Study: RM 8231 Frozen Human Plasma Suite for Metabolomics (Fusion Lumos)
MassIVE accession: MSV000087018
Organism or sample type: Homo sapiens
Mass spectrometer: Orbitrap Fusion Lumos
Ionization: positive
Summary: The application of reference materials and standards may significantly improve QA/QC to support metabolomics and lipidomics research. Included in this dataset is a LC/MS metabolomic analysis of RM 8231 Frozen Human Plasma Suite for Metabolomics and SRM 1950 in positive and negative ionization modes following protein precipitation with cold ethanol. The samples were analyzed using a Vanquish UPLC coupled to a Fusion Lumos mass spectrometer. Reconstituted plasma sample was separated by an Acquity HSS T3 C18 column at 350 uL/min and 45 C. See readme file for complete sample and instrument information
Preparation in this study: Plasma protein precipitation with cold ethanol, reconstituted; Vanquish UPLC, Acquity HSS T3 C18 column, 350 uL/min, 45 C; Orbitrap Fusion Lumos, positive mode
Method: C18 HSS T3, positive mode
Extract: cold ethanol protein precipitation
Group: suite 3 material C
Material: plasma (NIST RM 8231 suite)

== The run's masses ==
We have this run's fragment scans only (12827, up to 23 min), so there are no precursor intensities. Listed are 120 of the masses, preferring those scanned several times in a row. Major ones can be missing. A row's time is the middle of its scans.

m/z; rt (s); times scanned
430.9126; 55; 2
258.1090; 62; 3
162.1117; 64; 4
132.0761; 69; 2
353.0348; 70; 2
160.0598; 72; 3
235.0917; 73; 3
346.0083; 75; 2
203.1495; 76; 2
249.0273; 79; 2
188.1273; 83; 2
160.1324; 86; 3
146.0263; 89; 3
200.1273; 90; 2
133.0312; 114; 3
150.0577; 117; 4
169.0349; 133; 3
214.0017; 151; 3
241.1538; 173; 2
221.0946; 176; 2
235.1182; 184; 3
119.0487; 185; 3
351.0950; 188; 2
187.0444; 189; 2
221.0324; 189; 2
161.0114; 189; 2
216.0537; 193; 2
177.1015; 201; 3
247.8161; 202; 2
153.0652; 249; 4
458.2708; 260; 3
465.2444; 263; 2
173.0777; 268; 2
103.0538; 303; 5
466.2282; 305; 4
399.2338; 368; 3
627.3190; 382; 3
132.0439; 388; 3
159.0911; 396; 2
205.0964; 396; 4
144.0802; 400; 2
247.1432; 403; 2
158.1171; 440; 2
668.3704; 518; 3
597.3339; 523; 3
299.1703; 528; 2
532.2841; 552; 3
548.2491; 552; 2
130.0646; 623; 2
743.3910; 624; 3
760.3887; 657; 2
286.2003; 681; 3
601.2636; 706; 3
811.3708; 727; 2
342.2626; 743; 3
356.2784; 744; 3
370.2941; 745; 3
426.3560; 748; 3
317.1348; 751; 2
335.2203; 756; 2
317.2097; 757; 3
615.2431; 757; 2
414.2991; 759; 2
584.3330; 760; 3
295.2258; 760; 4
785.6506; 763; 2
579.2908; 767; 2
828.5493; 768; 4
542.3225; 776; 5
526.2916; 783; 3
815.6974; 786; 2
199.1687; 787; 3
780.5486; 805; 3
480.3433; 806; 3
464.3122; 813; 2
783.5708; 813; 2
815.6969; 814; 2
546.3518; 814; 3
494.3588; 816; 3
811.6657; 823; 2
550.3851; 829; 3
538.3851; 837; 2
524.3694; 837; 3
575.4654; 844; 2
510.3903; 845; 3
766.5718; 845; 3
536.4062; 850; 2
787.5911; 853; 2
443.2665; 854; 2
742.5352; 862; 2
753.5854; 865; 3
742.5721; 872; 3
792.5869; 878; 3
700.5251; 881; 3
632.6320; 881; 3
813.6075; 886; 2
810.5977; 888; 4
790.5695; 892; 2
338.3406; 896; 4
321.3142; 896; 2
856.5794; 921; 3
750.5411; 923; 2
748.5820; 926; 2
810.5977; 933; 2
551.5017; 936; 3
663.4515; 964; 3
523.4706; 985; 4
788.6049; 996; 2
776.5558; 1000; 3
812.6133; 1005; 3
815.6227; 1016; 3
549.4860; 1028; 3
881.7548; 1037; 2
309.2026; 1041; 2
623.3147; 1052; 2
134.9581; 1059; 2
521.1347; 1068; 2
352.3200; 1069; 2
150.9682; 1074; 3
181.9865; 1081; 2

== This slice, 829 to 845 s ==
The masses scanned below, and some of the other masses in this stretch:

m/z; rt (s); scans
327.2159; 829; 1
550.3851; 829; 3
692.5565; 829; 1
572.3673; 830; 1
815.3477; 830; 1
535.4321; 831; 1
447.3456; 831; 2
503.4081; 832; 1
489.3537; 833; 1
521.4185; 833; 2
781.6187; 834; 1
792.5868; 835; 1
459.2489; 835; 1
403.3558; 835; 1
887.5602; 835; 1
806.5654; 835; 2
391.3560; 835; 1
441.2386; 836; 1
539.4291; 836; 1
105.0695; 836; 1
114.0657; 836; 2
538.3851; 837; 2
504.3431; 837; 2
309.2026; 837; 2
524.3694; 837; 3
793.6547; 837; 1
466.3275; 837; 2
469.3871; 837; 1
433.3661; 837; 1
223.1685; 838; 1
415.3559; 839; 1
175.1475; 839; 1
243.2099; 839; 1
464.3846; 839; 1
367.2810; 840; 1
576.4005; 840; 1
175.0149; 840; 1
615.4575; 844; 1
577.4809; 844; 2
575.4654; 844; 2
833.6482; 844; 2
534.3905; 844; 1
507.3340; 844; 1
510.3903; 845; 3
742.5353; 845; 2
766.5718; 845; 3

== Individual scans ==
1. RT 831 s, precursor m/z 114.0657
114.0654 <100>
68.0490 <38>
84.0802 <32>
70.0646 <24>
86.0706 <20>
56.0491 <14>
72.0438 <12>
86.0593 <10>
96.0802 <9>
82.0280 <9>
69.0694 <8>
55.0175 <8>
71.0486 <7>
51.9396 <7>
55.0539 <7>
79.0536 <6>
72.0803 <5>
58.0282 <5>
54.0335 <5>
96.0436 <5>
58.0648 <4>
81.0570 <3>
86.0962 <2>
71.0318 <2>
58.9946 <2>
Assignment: Likely formula C4H7N3O ([M+H]+, ion C4H8N3O+).

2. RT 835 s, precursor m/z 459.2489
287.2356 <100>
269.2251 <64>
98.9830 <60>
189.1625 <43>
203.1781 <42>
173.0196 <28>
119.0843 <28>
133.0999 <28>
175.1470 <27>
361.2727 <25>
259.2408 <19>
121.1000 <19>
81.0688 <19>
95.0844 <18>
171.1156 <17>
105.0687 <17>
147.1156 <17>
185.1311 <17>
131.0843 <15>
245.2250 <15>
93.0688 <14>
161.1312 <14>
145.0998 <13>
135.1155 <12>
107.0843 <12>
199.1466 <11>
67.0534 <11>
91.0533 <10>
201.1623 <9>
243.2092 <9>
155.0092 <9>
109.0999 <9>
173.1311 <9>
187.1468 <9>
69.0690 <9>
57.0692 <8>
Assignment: [M+H]+ of LPA 20:4, C23H39O7P. Confidence 0.90.
Annotated peaks: m/z 57.0692 C4H9+ | m/z 67.0534 C5H7+ | m/z 69.0690 C5H9+ | m/z 81.0688 C6H9+ | m/z 91.0533 C7H7+ | m/z 93.0688 C7H9+ | m/z 95.0844 C7H11+ | m/z 98.9830 H4O4P+ | m/z 105.0687 C8H9+ | m/z 107.0843 C8H11+ | m/z 109.0999 C8H13+ | m/z 119.0843 C9H11+ | m/z 121.1000 C9H13+ | m/z 131.0843 C10H11+ | m/z 133.0999 C10H13+ | m/z 135.1155 C10H15+ | m/z 145.0998 C11H13+ | m/z 147.1156 C11H15+ | m/z 155.0092 C3H8O5P+ | m/z 161.1312 C12H17+ | m/z 171.1156 C13H15+ | m/z 173.0196 C3H10O6P+ | m/z 173.1311 C13H17+ | m/z 175.1470 C13H19+ | m/z 185.1311 C14H17+ | m/z 187.1468 C14H19+ | m/z 189.1625 C14H21+ | m/z 199.1466 C15H19+ | m/z 201.1623 C15H21+ | m/z 203.1781 C15H23+ | m/z 243.2092 C18H27+ | m/z 245.2250 C18H29+ | m/z 259.2408 C19H31+ | m/z 269.2251 C20H29+ | m/z 287.2356 C20H31O+ (C3H9O6P lost)

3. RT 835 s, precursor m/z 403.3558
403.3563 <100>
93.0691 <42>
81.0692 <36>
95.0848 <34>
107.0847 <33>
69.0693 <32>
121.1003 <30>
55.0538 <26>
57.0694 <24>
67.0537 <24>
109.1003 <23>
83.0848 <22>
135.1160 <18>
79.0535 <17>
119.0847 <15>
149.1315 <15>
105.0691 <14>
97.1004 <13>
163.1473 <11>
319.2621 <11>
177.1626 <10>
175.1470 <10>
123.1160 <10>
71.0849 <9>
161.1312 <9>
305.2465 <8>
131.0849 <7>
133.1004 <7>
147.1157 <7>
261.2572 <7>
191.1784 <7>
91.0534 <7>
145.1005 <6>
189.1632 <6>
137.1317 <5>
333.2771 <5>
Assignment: Composition C27H47O2+; not identified further. Confidence 1.00.
Annotated peaks: m/z 55.0538 C4H7+ | m/z 57.0694 C4H9+ | m/z 67.0537 C5H7+ | m/z 69.0693 C5H9+ | m/z 71.0849 C5H11+ | m/z 79.0535 C6H7+ | m/z 81.0692 C6H9+ | m/z 83.0848 C6H11+ | m/z 91.0534 C7H7+ | m/z 93.0691 C7H9+ | m/z 95.0848 C7H11+ | m/z 97.1004 C7H13+ | m/z 105.0691 C8H9+ | m/z 107.0847 C8H11+ | m/z 109.1003 C8H13+ | m/z 119.0847 C9H11+ | m/z 121.1003 C9H13+ | m/z 123.1160 C9H15+ | m/z 131.0849 C10H11+ | m/z 133.1004 C10H13+ | m/z 135.1160 C10H15+ | m/z 137.1317 C10H17+ | m/z 145.1005 C11H13+ | m/z 147.1157 C11H15+ | m/z 149.1315 C11H17+ | m/z 161.1312 C12H17+ | m/z 163.1473 C12H19+ | m/z 175.1470 C13H19+ | m/z 177.1626 C13H21+ | m/z 189.1632 C14H21+ | m/z 191.1784 C14H23+ | m/z 305.2465 C20H33O2+ (C7H14 lost) | m/z 333.2771 C22H37O2+ (C5H10 lost) | m/z 403.3563 C27H47O2+ (precursor)

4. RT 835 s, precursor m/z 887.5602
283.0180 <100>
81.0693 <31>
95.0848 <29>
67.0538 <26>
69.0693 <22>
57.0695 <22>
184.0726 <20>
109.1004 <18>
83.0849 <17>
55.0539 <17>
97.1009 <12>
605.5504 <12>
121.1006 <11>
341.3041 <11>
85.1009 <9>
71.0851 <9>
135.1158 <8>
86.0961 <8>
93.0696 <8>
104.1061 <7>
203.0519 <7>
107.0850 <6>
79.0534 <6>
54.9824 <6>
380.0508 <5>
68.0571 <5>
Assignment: Tentative composition C45H85NaO13P+. Confidence 0.78.
Annotated peaks: m/z 55.0539 C4H7+ | m/z 57.0695 C4H9+ | m/z 67.0538 C5H7+ | m/z 69.0693 C5H9+ | m/z 71.0851 C5H11+ | m/z 79.0534 C6H7+ | m/z 81.0693 C6H9+ | m/z 83.0849 C6H11+ | m/z 85.1009 C6H13+ | m/z 93.0696 C7H9+ | m/z 95.0848 C7H11+ | m/z 97.1009 C7H13+ | m/z 107.0850 C8H11+ | m/z 109.1004 C8H13+ | m/z 121.1006 C9H13+ | m/z 135.1158 C10H15+ | m/z 203.0519 C6H12NaO6+

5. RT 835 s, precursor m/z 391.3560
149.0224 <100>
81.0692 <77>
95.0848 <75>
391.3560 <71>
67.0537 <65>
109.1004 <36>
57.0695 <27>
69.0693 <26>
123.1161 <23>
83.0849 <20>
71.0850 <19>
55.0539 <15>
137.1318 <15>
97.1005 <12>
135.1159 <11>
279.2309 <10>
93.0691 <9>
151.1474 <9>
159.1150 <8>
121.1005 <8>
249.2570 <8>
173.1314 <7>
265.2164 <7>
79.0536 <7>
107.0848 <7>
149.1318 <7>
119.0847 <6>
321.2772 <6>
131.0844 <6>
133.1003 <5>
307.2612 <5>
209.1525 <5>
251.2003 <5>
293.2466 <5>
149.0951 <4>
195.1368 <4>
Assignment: Composition C26H47O2+; not identified further. Confidence 0.98. Class: Fatty Acyls.
Annotated peaks: m/z 55.0539 C4H7+ | m/z 57.0695 C4H9+ | m/z 67.0537 C5H7+ | m/z 69.0693 C5H9+ | m/z 71.0850 C5H11+ | m/z 79.0536 C6H7+ | m/z 81.0692 C6H9+ | m/z 83.0849 C6H11+ | m/z 93.0691 C7H9+ | m/z 95.0848 C7H11+ | m/z 97.1005 C7H13+ | m/z 107.0848 C8H11+ | m/z 109.1004 C8H13+ | m/z 119.0847 C9H11+ | m/z 121.1005 C9H13+ | m/z 123.1161 C9H15+ | m/z 131.0844 C10H11+ | m/z 133.1003 C10H13+ | m/z 135.1159 C10H15+ | m/z 137.1318 C10H17+ | m/z 149.0951 C10H13O+ | m/z 149.1318 C11H17+ | m/z 151.1474 C11H19+ | m/z 159.1150 C12H15+ | m/z 173.1314 C13H17+ | m/z 195.1368 C12H19O2+ (C14H28 lost) | m/z 209.1525 C13H21O2+ (C13H26 lost) | m/z 279.2309 C18H31O2+ (C8H16 lost) | m/z 307.2612 C20H35O2+ (C6H12 lost) | m/z 321.2772 C21H37O2+ (C5H10 lost) | m/z 391.3560 C26H47O2+ (precursor)

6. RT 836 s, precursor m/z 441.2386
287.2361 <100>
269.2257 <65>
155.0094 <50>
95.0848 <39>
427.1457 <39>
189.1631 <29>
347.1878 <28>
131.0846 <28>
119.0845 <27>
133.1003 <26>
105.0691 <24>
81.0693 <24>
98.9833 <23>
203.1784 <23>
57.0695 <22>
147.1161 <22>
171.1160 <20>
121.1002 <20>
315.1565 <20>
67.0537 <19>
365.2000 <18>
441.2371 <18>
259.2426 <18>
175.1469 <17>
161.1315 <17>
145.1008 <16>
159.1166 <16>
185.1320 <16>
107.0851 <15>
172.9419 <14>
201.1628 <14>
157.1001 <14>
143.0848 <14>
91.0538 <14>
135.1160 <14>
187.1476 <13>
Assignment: Appears at about the same time as scan 2, and together they fit one molecule, C23H39O7P, as [M+H]+ there and [M+H-H2O]+ here. The ion is then C23H38O6P+.
Annotated peaks: m/z 57.0695 C4H9+ | m/z 67.0537 C5H7+ | m/z 81.0693 C6H9+ | m/z 91.0538 C7H7+ | m/z 95.0848 C7H11+ | m/z 98.9833 H4O4P+ | m/z 105.0691 C8H9+ | m/z 107.0851 C8H11+ | m/z 119.0845 C9H11+ | m/z 121.1002 C9H13+ | m/z 131.0846 C10H11+ | m/z 133.1003 C10H13+ | m/z 135.1160 C10H15+ | m/z 143.0848 C11H11+ | m/z 145.1008 C11H13+ | m/z 147.1161 C11H15+ | m/z 155.0094 C3H8O5P+ | m/z 157.1001 C12H13+ | m/z 159.1166 C12H15+ | m/z 161.1315 C12H17+ | m/z 171.1160 C13H15+ | m/z 175.1469 C13H19+ | m/z 185.1320 C14H17+ | m/z 187.1476 C14H19+ | m/z 189.1631 C14H21+ | m/z 201.1628 C15H21+ | m/z 203.1784 C15H23+ | m/z 441.2371 C23H38O6P+ (precursor)

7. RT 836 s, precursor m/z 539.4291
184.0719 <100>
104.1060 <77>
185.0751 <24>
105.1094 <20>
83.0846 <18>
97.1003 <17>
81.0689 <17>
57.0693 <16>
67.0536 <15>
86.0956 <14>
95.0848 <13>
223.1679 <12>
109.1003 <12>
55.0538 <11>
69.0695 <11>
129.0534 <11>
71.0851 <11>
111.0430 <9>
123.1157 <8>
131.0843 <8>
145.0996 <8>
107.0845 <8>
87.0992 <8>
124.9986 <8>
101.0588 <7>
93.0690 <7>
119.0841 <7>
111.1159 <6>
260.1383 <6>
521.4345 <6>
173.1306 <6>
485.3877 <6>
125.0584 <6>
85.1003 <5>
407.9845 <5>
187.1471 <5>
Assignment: Low-mass fragments fit 131.0843 C10H11+, 129.0534 C6H9O3+, 125.0584 C7H9O2+, 123.1157 C9H15+, 111.1159 C8H15+, 111.0430 C6H7O2+, 109.1003 C8H13+, 107.0845 C8H11+, 104.1060 C5H14NO+, 101.0588 C5H9O2+, 97.1003 C7H13+, 95.0848 C7H11+, 93.0690 C7H9+, 86.0956 C5H12N+, 85.1003 C6H13+, 83.0846 C6H11+, 81.0689 C6H9+, 71.0851 C5H11+, 69.0695 C5H9+, 67.0536 C5H7+, 57.0693 C4H9+, 55.0538 C4H7+. Possible markers: 104.1060 (choline).

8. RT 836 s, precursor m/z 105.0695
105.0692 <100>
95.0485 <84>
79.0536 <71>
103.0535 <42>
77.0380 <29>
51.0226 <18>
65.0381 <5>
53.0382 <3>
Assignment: Composition C8H9+; not identified further.

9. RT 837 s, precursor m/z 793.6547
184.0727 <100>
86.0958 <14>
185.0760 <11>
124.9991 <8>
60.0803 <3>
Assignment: Tentative composition C47H90N2O5P+. This ion alone may not settle the call. Confidence 0.50.
Annotated peaks: m/z 86.0958 C5H12N+ | m/z 124.9991 C2H6O4P+ | m/z 184.0727 C5H15NO4P+

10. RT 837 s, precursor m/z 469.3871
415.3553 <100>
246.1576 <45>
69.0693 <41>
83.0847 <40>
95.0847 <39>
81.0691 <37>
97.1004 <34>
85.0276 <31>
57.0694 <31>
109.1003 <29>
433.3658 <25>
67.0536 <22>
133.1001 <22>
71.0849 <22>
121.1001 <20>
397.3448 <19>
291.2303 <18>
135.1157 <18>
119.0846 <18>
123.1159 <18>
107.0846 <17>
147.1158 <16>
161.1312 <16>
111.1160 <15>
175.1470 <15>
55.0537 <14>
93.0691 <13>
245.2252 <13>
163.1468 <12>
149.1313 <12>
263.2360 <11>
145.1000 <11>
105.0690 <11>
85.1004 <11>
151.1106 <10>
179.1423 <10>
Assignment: Precursor loses 2 H2O to 433.3658, 3 H2O to 415.3553. Low-mass fragments fit 163.1468 C12H19+, 161.1312 C12H17+, 151.1106 C10H15O+, 149.1313 C11H17+, 147.1158 C11H15+, 145.1000 C11H13+, 135.1157 C10H15+, 133.1001 C10H13+, 123.1159 C9H15+, 121.1001 C9H13+, 119.0846 C9H11+, 111.1160 C8H15+, 109.1003 C8H13+, 107.0846 C8H11+, 105.0690 C8H9+, 97.1004 C7H13+, 95.0847 C7H11+, 93.0691 C7H9+, 85.1004 C6H13+, 85.0276 C4H5O2+, 83.0847 C6H11+, 81.0691 C6H9+, 71.0849 C5H11+, 69.0693 C5H9+, 67.0536 C5H7+, 57.0694 C4H9+, 55.0537 C4H7+.

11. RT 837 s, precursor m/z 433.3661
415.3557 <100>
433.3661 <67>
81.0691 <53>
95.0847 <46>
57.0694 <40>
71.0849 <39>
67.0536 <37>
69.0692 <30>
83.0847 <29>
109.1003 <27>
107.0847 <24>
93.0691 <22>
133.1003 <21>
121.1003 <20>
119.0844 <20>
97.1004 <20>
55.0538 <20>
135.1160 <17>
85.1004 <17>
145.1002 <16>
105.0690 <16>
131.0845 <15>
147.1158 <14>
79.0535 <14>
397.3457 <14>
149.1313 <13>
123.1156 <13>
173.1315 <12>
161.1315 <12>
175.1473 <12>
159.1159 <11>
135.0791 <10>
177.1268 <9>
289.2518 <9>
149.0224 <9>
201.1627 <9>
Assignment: Composition C28H49O3+; not identified further. Confidence 0.99.
Annotated peaks: m/z 55.0538 C4H7+ | m/z 57.0694 C4H9+ | m/z 67.0536 C5H7+ | m/z 69.0692 C5H9+ | m/z 71.0849 C5H11+ | m/z 79.0535 C6H7+ | m/z 81.0691 C6H9+ | m/z 83.0847 C6H11+ | m/z 85.1004 C6H13+ | m/z 93.0691 C7H9+ | m/z 95.0847 C7H11+ | m/z 97.1004 C7H13+ | m/z 105.0690 C8H9+ | m/z 107.0847 C8H11+ | m/z 109.1003 C8H13+ | m/z 119.0844 C9H11+ | m/z 121.1003 C9H13+ | m/z 123.1156 C9H15+ | m/z 131.0845 C10H11+ | m/z 133.1003 C10H13+ | m/z 135.0791 C9H11O+ | m/z 135.1160 C10H15+ | m/z 145.1002 C11H13+ | m/z 147.1158 C11H15+ | m/z 149.1313 C11H17+ | m/z 159.1159 C12H15+ | m/z 161.1315 C12H17+ | m/z 173.1315 C13H17+ | m/z 175.1473 C13H19+ | m/z 177.1268 C12H17O+ | m/z 201.1627 C15H21+ | m/z 433.3661 C28H49O3+ (precursor)

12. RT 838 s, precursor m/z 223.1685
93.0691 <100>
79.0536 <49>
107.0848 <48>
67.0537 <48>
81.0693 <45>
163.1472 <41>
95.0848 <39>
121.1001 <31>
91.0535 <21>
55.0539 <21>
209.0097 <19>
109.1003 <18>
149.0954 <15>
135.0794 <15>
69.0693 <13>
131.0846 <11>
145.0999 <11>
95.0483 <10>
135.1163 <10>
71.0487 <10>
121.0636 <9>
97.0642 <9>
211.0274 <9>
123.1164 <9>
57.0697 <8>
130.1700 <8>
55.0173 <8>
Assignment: Composition C14H23O2+; not identified further. Confidence 1.00.
Annotated peaks: m/z 55.0173 C3H3O+ (C11H20O lost) | m/z 55.0539 C4H7+ (C10H16O2 lost) | m/z 57.0697 C4H9+ (C10H14O2 lost) | m/z 67.0537 C5H7+ (C9H16O2 lost) | m/z 69.0693 C5H9+ (C9H14O2 lost) | m/z 71.0487 C4H7O+ (C10H16O lost) | m/z 79.0536 C6H7+ (C8H16O2 lost) | m/z 81.0693 C6H9+ (C8H14O2 lost) | m/z 91.0535 C7H7+ (C7H16O2 lost) | m/z 93.0691 C7H9+ (C7H14O2 lost) | m/z 95.0483 C6H7O+ (C8H16O lost) | m/z 95.0848 C7H11+ (C7H12O2 lost) | m/z 97.0642 C6H9O+ (C8H14O lost) | m/z 107.0848 C8H11+ (C6H12O2 lost) | m/z 109.1003 C8H13+ (C6H10O2 lost) | m/z 121.0636 C8H9O+ (C6H14O lost) | m/z 121.1001 C9H13+ (C5H10O2 lost) | m/z 123.1164 C9H15+ (C5H8O2 lost) | m/z 135.0794 C9H11O+ (C5H12O lost) | m/z 135.1163 C10H15+ (C4H8O2 lost) | m/z 145.0999 C11H13+ | m/z 149.0954 C10H13O+ (C4H10O lost) | m/z 163.1472 C12H19+ (C2H4O2 lost)

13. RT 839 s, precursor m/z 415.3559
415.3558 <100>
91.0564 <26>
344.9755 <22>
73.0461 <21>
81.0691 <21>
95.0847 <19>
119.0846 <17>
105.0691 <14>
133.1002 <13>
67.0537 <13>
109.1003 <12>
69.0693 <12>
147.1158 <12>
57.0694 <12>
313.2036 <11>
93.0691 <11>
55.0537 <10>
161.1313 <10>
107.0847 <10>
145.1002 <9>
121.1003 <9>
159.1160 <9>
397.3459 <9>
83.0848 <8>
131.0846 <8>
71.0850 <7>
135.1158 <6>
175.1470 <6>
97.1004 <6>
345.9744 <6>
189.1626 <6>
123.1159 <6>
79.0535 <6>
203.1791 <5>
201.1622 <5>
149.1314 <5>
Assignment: Tentative composition C28H47O2+. Confidence 0.74.
Annotated peaks: m/z 55.0537 C4H7+ | m/z 57.0694 C4H9+ | m/z 67.0537 C5H7+ | m/z 69.0693 C5H9+ | m/z 71.0850 C5H11+ | m/z 79.0535 C6H7+ | m/z 81.0691 C6H9+ | m/z 83.0848 C6H11+ | m/z 93.0691 C7H9+ | m/z 95.0847 C7H11+ | m/z 97.1004 C7H13+ | m/z 105.0691 C8H9+ | m/z 107.0847 C8H11+ | m/z 109.1003 C8H13+ | m/z 119.0846 C9H11+ | m/z 121.1003 C9H13+ | m/z 123.1159 C9H15+ | m/z 131.0846 C10H11+ | m/z 133.1002 C10H13+ | m/z 135.1158 C10H15+ | m/z 145.1002 C11H13+ | m/z 147.1158 C11H15+ | m/z 149.1314 C11H17+ | m/z 159.1160 C12H15+ | m/z 161.1313 C12H17+ | m/z 175.1470 C13H19+ | m/z 189.1626 C14H21+ | m/z 201.1622 C15H21+ | m/z 415.3558 C28H47O2+ (precursor)

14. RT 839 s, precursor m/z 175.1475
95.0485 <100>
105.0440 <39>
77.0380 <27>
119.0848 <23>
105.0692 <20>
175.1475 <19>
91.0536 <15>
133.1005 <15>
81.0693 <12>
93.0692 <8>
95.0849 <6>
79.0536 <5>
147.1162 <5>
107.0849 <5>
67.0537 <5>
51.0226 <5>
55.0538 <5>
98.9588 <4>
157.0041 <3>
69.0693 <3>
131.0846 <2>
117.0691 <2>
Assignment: Tentative composition C13H19+.

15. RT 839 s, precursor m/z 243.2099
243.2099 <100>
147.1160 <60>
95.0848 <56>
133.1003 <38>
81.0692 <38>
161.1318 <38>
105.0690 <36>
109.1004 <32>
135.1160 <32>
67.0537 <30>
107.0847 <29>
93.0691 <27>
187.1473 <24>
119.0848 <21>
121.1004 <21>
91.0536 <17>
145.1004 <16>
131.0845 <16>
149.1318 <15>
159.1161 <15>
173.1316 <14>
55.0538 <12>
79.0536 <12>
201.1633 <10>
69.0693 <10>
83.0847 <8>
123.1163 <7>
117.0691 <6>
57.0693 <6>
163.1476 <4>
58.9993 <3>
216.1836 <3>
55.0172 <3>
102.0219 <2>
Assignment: Composition C18H27+; not identified further. Confidence 1.00.
Annotated peaks: m/z 55.0538 C4H7+ (C14H20 lost) | m/z 57.0693 C4H9+ (C14H18 lost) | m/z 67.0537 C5H7+ (C13H20 lost) | m/z 69.0693 C5H9+ (C13H18 lost) | m/z 79.0536 C6H7+ (C12H20 lost) | m/z 81.0692 C6H9+ (C12H18 lost) | m/z 83.0847 C6H11+ (C12H16 lost) | m/z 91.0536 C7H7+ (C11H20 lost) | m/z 93.0691 C7H9+ (C11H18 lost) | m/z 95.0848 C7H11+ (C11H16 lost) | m/z 105.0690 C8H9+ (C10H18 lost) | m/z 107.0847 C8H11+ (C10H16 lost) | m/z 109.1004 C8H13+ (C10H14 lost) | m/z 117.0691 C9H9+ (C9H18 lost) | m/z 119.0848 C9H11+ (C9H16 lost) | m/z 121.1004 C9H13+ (C9H14 lost) | m/z 123.1163 C9H15+ (C9H12 lost) | m/z 131.0845 C10H11+ (C8H16 lost) | m/z 133.1003 C10H13+ (C8H14 lost) | m/z 135.1160 C10H15+ (C8H12 lost) | m/z 145.1004 C11H13+ (C7H14 lost) | m/z 147.1160 C11H15+ (C7H12 lost) | m/z 149.1318 C11H17+ (C7H10 lost) | m/z 159.1161 C12H15+ (C6H12 lost) | m/z 161.1318 C12H17+ (C6H10 lost) | m/z 163.1476 C12H19+ (C6H8 lost) | m/z 173.1316 C13H17+ (C5H10 lost) | m/z 187.1473 C14H19+ (C4H8 lost) | m/z 201.1633 C15H21+ (C3H6 lost) | m/z 243.2099 C18H27+ (precursor)

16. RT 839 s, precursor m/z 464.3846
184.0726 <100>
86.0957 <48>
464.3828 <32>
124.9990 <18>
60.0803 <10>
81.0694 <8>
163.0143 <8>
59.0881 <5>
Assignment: Tentative composition C25H55NO4P+. Confidence 0.68.
Annotated peaks: m/z 60.0803 C3H10N+ | m/z 81.0694 C6H9+ | m/z 86.0957 C5H12N+ | m/z 124.9990 C2H6O4P+ | m/z 184.0726 C5H15NO4P+ | m/z 464.3828 C25H55NO4P+ (precursor)

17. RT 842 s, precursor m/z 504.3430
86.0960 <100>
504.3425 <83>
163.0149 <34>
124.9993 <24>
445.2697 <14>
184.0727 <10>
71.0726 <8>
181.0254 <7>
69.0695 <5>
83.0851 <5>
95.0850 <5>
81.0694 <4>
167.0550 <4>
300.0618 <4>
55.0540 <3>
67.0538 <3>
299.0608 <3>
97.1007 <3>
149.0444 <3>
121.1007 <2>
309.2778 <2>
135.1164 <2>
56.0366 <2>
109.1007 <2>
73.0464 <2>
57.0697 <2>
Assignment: Tentative composition C26H51NO6P+. Confidence 0.84. Class: Glycerophospholipids.
Annotated peaks: m/z 69.0695 C5H9+ | m/z 81.0694 C6H9+ | m/z 83.0851 C6H11+ | m/z 86.0960 C5H12N+ | m/z 95.0850 C7H11+ | m/z 124.9993 C2H6O4P+ | m/z 163.0149 C5H8O4P+ | m/z 181.0254 C5H10O5P+ | m/z 184.0727 C5H15NO4P+ | m/z 445.2697 C23H42O6P+ (C3H9N lost) | m/z 504.3425 C26H51NO6P+ (precursor)

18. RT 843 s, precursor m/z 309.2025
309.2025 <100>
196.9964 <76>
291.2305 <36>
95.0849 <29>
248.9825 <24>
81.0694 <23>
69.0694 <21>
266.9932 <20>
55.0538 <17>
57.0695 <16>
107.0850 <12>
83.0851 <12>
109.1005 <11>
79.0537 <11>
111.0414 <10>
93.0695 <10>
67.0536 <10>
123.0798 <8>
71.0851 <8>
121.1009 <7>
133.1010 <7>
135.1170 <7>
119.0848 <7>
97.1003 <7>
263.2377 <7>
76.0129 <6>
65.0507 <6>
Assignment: Composition C16H30NaO4+; not identified further. A better scan would help confirm this. Confidence 0.97.
Annotated peaks: m/z 55.0538 C4H7+ | m/z 57.0695 C4H9+ | m/z 67.0536 C5H7+ | m/z 69.0694 C5H9+ | m/z 71.0851 C5H11+ | m/z 79.0537 C6H7+ | m/z 81.0694 C6H9+ | m/z 83.0851 C6H11+ | m/z 93.0695 C7H9+ | m/z 95.0849 C7H11+ | m/z 97.1003 C7H13+ | m/z 107.0850 C8H11+ | m/z 109.1005 C8H13+ | m/z 111.0414 C4H8NaO2+ (C12H22O2 lost) | m/z 119.0848 C9H11+ | m/z 121.1009 C9H13+ | m/z 123.0798 C8H11O+ | m/z 133.1010 C10H13+ | m/z 309.2025 C16H30NaO4+ (precursor)

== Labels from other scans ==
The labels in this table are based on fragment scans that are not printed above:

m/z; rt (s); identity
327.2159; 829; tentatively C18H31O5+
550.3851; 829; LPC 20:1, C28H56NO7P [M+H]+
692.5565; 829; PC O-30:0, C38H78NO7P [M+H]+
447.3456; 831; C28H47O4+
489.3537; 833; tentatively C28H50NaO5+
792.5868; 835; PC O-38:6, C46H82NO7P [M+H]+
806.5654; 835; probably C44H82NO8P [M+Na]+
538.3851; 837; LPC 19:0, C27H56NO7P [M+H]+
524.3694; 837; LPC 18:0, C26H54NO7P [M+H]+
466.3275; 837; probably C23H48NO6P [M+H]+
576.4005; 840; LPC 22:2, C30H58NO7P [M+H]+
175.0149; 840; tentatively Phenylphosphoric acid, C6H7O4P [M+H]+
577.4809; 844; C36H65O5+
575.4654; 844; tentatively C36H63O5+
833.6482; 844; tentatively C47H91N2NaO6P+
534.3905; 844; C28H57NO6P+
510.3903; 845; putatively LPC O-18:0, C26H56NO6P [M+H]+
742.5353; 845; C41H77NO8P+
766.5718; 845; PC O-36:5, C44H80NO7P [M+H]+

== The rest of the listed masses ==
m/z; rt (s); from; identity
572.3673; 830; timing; probably [M+Na]+ of the molecule that gives 550.3851 (LPC 20:1)
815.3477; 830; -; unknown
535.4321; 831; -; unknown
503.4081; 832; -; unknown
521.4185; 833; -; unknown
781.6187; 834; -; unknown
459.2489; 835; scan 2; LPA 20:4, C23H39O7P [M+H]+
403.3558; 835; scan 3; C27H47O2+
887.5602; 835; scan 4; tentatively C45H85NaO13P+
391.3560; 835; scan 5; C26H47O2+
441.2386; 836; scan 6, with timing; probably [M+H-H2O]+ of the molecule that gives 459.2489 (LPA 20:4)
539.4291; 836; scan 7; unknown
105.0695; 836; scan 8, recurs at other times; probably C8H9+ (perhaps background, or a peak's tail)
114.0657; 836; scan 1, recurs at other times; probably C4H7N3O [M+H]+ (perhaps background, or a peak's tail)
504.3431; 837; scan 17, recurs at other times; tentatively C26H51NO6P+ (perhaps background, or a peak's tail)
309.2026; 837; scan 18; probably C16H30NaO4+
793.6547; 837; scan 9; tentatively C47H90N2O5P+
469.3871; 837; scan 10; unknown
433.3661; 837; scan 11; C28H49O3+
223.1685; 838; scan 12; C14H23O2+
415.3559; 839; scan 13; tentatively C28H47O2+
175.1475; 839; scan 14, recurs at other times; tentatively C13H19+ (perhaps background, or a peak's tail)
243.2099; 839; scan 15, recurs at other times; C18H27+ (perhaps background, or a peak's tail)
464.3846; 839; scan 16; tentatively C25H55NO4P+
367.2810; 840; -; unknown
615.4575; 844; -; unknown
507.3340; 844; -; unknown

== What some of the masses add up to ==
- At 829 s, 2 masses probably come from one molecule, LPC 20:1 (C28H56NO7P): 550.3851 [M+H]+ and 572.3673 [M+Na]+.
- At 835 s, 2 masses probably come from one molecule, LPA 20:4 (C23H39O7P): 459.2489 [M+H]+ and 441.2386 [M+H-H2O]+.